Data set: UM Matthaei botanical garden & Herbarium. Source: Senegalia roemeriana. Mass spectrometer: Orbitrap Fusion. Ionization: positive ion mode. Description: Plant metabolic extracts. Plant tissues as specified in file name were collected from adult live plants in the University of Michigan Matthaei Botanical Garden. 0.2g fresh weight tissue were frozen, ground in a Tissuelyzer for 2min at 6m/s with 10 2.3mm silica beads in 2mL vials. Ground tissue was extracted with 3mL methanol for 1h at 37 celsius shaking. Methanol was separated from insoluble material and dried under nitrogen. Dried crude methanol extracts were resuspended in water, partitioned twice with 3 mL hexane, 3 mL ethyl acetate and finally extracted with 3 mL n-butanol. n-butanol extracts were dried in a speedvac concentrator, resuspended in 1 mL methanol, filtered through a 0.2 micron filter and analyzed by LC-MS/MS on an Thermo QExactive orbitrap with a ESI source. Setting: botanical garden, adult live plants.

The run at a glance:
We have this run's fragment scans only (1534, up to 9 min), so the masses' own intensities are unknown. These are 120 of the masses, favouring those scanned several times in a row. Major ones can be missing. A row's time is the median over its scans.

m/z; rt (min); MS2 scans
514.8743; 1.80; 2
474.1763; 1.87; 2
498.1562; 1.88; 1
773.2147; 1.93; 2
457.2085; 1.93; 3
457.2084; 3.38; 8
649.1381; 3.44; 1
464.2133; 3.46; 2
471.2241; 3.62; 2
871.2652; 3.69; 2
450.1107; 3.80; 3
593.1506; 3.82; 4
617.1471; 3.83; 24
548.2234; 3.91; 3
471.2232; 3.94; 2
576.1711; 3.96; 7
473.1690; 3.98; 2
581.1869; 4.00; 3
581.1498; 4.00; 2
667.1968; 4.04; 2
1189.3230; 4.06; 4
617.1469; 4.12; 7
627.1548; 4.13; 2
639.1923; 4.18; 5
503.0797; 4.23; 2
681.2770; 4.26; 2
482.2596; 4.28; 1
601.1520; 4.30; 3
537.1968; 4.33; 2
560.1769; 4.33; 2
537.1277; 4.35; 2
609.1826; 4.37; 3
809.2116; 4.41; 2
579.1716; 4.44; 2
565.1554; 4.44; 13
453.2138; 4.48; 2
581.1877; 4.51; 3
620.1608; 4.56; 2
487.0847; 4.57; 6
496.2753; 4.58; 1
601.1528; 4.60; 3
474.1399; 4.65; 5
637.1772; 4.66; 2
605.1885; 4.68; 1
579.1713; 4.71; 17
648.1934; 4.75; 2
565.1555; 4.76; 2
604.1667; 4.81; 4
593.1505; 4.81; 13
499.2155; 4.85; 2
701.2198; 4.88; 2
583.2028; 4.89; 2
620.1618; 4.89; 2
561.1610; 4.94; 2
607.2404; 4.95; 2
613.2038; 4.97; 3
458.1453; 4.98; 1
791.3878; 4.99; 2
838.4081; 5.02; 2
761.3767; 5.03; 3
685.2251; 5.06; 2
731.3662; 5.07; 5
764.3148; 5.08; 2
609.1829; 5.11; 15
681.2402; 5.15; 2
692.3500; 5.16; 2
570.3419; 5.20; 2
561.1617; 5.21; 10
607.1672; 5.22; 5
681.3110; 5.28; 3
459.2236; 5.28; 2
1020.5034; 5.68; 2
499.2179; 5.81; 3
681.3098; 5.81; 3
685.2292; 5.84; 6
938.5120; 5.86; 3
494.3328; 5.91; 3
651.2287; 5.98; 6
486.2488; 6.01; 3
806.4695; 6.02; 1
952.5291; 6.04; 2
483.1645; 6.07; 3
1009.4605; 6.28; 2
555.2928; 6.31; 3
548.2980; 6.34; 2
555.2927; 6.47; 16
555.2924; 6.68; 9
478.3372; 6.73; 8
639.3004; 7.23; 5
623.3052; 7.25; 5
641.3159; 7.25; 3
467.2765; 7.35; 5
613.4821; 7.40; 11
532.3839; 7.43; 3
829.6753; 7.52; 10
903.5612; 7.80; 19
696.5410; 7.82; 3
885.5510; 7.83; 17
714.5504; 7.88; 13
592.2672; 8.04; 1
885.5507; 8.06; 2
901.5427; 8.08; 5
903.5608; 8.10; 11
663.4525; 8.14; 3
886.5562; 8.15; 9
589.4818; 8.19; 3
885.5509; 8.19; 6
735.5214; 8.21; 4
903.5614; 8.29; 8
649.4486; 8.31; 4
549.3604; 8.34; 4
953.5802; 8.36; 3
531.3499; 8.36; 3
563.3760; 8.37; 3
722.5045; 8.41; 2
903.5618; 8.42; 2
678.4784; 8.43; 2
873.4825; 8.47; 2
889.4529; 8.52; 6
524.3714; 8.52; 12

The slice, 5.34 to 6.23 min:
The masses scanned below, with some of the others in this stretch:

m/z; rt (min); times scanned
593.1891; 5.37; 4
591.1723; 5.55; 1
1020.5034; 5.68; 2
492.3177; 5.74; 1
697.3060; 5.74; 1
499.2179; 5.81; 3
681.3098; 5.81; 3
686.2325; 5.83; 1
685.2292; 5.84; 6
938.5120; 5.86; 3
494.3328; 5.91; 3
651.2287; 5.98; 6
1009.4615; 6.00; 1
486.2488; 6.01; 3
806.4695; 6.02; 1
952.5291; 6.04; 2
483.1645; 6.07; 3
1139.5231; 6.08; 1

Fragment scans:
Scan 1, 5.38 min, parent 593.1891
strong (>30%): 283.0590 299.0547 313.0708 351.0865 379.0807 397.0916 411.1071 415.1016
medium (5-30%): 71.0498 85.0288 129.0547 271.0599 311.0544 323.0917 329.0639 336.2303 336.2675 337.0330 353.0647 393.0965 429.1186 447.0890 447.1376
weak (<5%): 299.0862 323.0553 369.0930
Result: C28H33O14+; most likely C28H32O14 as [M+H]+. No structure assigned. A better scan would help confirm this. (p = 0.92).
Peaks:
71.0498: C4H7O+
85.0288: C4H5O2+
129.0547: C6H9O3+
271.0599: C15H11O5+
283.0590: C16H11O5+
299.0547: C16H11O6+
311.0544: C17H11O6+
313.0708: C17H13O6+
323.0553: C18H11O6+
323.0917: C19H15O5+
351.0865: C20H15O6+
353.0647: C19H13O7+
397.0916: C21H17O8+
411.1071: C22H19O8+
415.1016: C21H19O9+
429.1186: C22H21O9+

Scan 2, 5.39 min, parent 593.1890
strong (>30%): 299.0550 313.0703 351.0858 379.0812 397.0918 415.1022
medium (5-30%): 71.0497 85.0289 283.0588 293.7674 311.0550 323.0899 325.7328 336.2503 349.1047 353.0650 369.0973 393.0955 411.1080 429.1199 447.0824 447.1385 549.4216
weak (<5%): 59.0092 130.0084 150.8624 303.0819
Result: C28H33O14+; most likely C28H32O14 as [M+H]+. No structure assigned. A better scan would help confirm this. (p = 0.91).
Peaks:
71.0497: C4H7O+
85.0289: C4H5O2+
299.0550: C16H11O6+
311.0550: C17H11O6+
313.0703: C17H13O6+
351.0858: C20H15O6+
353.0650: C19H13O7+
369.0973: C20H17O7+
397.0918: C21H17O8+
411.1080: C22H19O8+
415.1022: C21H19O9+
429.1199: C22H21O9+

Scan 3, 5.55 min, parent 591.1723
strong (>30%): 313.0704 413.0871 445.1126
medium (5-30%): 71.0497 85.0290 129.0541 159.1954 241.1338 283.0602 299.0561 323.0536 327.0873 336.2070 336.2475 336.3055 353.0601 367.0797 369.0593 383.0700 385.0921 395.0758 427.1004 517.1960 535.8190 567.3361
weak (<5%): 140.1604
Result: C28H31O14+; most likely C28H30O14 as [M+H]+. No structure assigned. (p = 0.93). Class: Flavonoids.
Peaks:
71.0497: C4H7O+
85.0290: C4H5O2+
129.0541: C6H9O3+
283.0602: C16H11O5+
299.0561: C16H11O6+
313.0704: C17H13O6+
323.0536: C18H11O6+
327.0873: C18H15O6+
336.2070: C23H28O2+•
367.0797: C20H15O7+
369.0593: C19H13O8+
385.0921: C20H17O8+
395.0758: C21H15O8+
413.0871: C21H17O9+
445.1126: C22H21O10+

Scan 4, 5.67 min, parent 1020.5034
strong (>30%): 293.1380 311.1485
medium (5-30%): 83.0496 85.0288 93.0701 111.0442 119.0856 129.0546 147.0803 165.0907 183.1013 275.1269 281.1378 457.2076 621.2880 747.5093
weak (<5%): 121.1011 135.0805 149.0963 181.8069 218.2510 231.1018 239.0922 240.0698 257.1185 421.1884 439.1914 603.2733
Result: Low-mass fragments fit 119.0856 C9H11+, 111.0442 C6H7O2+, 93.0701 C7H9+, 85.0288 C4H5O2+, 83.0496 C5H7O+.

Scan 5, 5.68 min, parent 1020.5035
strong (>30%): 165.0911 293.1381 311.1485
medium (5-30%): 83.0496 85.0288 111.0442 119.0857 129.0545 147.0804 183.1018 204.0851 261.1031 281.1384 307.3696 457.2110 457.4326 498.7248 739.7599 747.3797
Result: Low-mass fragments fit 119.0857 C9H11+, 111.0442 C6H7O2+, 85.0288 C4H5O2+, 83.0496 C5H7O+.

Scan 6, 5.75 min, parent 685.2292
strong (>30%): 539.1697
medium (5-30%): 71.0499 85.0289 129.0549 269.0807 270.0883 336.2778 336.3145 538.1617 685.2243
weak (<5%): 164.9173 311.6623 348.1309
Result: Mass differences fit C6H10O4 to 539.1697. Low-mass fragments fit 129.0549 C6H9O3+, 85.0289 C4H5O2+, 71.0499 C4H7O+. Ranked ion formulas (unconfirmed): C26H41N2O19+ 0.18.

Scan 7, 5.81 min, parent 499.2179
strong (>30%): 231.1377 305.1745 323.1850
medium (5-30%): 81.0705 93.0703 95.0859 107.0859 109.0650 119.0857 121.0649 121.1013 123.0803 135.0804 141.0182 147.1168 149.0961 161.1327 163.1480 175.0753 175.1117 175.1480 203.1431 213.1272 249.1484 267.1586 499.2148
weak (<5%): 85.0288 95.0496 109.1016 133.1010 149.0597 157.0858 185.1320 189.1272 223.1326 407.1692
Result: Composition C24H35O11+; not identified further. (p = 0.96).
Peaks:
81.0705: C6H9+
93.0703: C7H9+
95.0496: C6H7O+
95.0859: C7H11+
107.0859: C8H11+
109.0650: C7H9O+
119.0857: C9H11+
121.0649: C8H9O+
121.1013: C9H13+
123.0803: C8H11O+
133.1010: C10H13+
135.0804: C9H11O+
141.0182: C6H5O4+
147.1168: C11H15+
149.0597: C9H9O2+
149.0961: C10H13O+
157.0858: C8H13O3+
161.1327: C12H17+
163.1480: C12H19+
175.0753: C11H11O2+
175.1117: C12H15O+
175.1480: C13H19+
185.1320: C14H17+
189.1272: C13H17O+
203.1431: C14H19O+
213.1272: C15H17O+
223.1326: C13H19O3+
231.1377: C15H19O2+
249.1484: C15H21O3+
267.1586: C15H23O4+
305.1745: C18H25O4+
323.1850: C18H27O5+
407.1692: C21H27O8+ (C3H8O3 lost)
499.2148: precursor

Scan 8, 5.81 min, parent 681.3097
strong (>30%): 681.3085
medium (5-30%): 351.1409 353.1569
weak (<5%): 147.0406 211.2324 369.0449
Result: Composition C32H50NaO14+; not identified further. (p = 0.96).
Peaks:
351.1409: C16H24NaO7+
353.1569: C16H26NaO7+
681.3085: precursor

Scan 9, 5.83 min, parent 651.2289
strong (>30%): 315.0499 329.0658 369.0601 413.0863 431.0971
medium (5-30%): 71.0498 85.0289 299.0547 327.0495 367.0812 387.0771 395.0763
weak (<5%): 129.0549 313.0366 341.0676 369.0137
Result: Best ion formula, uncertain: C31H39O15+. (p = 0.76).
Peaks:
71.0498: C4H7O+
85.0289: C4H5O2+
129.0549: C6H9O3+
299.0547: C16H11O6+
315.0499: C16H11O7+
327.0495: C17H11O7+
329.0658: C17H13O7+
367.0812: C20H15O7+
369.0601: C19H13O8+
387.0771: C12H19O14+
413.0863: C21H17O9+
431.0971: C21H19O10+

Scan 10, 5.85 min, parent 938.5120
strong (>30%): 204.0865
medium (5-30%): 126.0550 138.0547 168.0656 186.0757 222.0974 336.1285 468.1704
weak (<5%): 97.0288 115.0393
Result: [M+H]+ of C48H75NO17; a weak lead is CC(=O)NC1C(OC2CCC3(C)C(CCC4(C)C3CC=C3C5CC(C)(C)C6CC5(C(=O)O6)C(O)CC34C)C2(C)C)OC(COC2OCC(O)C(O)C2OC2OCC(O)C(O)C2O)C(O)C1O or something close to it. (p = 0.53).
Peaks:
126.0550: C6H8NO2+
138.0547: C7H8NO2+
168.0656: C8H10NO3+
186.0757: C8H12NO4+
204.0865: C8H14NO5+
222.0974: C8H16NO6+
336.1285: C13H22NO9+
468.1704: C18H30NO13+
Structure candidates for C48H75NO17 [M+H]+, most likely first:
CC(=O)NC1C(OC2CCC3(C)C(CCC4(C)C3CC=C3C5CC(C)(C)C6CC5(C(=O)O6)C(O)CC34C)C2(C)C)OC(COC2OCC(O)C(O)C2OC2OCC(O)C(O)C2O)C(O)C1O 34%
not listed 66%

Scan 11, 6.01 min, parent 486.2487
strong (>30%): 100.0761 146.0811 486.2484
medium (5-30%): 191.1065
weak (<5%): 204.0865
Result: Low-mass fragments fit 146.0811 C6H12NO3+, 100.0761 C5H10NO+.

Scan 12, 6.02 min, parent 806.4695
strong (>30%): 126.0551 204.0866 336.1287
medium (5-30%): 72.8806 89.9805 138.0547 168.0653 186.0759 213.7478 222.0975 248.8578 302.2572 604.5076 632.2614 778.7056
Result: C43H68NO13+; most likely C43H67NO13 as [M+H]+. No structure assigned. (p = 0.93).
Peaks:
126.0551: C6H8NO2+
138.0547: C7H8NO2+
168.0653: C8H10NO3+
186.0759: C8H12NO4+
204.0866: C8H14NO5+
222.0975: C8H16NO6+
336.1287: C13H22NO9+

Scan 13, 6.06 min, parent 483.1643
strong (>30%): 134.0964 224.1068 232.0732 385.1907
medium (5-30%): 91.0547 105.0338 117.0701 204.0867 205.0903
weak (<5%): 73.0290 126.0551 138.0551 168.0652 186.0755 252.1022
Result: C25H28N2O6P+; most likely C25H27N2O6P as [M+H]+. No structure assigned. (p = 0.95).
Peaks:
91.0547: C7H7+
105.0338: C7H5O+
117.0701: C9H9+
126.0551: C6H8NO2+
134.0964: C9H12N+
138.0551: C7H8NO2+
224.1068: C15H14NO+
232.0732: C9H15NO4P+
252.1022: C16H14NO2+
385.1907: C25H25N2O2+ (H3PO4 lost)
Structure candidates for C25H27N2O6P [M+H]+, most likely first:
O=C(NC(Cc1ccccc1)C(=O)NC(COP(=O)(O)O)Cc1ccccc1)c1ccccc1 (in silico) 23%
not listed 77%

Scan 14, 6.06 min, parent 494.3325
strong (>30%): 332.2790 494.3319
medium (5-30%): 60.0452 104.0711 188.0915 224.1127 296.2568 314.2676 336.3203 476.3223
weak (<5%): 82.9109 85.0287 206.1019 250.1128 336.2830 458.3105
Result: C24H48NO9+; most likely C24H47NO9 as [M+H]+. No structure assigned. (p = 0.95).
Peaks:
60.0452: C2H6NO+
104.0711: C4H10NO2+
188.0915: C8H14NO4+
224.1127: C8H18NO6+
332.2790: C18H38NO4+
458.3105: C24H44NO7+ (2 H2O lost)
476.3223: C24H46NO8+ (H2O lost)
494.3319: precursor

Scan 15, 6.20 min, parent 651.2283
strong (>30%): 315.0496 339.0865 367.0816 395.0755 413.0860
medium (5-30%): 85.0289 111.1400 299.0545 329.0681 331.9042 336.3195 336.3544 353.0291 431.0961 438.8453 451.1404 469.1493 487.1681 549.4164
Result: Best ion formula, uncertain: C31H39O15+. A better scan would help confirm this. (p = 0.75).
Peaks:
85.0289: C4H5O2+
299.0545: C16H11O6+
315.0496: C16H11O7+
339.0865: C19H15O6+
367.0816: C20H15O7+
413.0860: C21H17O9+
431.0961: C21H19O10+
469.1493: C25H25O9+
487.1681: C18H31O15+

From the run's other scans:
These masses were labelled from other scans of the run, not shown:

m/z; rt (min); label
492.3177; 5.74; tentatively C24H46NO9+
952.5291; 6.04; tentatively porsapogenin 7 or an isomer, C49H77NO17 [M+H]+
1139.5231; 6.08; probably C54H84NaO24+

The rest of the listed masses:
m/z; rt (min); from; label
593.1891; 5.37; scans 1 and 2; probably C28H32O14 [M+H]+
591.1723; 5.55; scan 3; probably C28H30O14 [M+H]+
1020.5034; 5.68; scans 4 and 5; not assigned
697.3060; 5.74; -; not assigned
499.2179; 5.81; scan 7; C24H35O11+
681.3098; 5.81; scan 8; C32H50NaO14+
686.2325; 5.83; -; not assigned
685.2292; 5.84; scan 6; not assigned
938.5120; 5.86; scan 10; tentatively CC(=O)NC1C(OC2CCC3(C)C(CCC4(C)C3CC=C3C5CC(C)(C)C6CC5(C(=O)O6)C(O)CC34C)C2(C)C)OC(COC2OCC(O)C(O)C2OC2OCC(O)C(O)C2O)C(O)C1O or an isomer, C48H75NO17 [M+H]+
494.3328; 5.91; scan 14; probably C24H47NO9 [M+H]+
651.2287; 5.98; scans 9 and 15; tentatively C31H39O15+
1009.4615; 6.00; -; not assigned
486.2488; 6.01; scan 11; not assigned
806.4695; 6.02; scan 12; probably C43H67NO13 [M+H]+
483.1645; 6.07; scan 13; probably C25H27N2O6P [M+H]+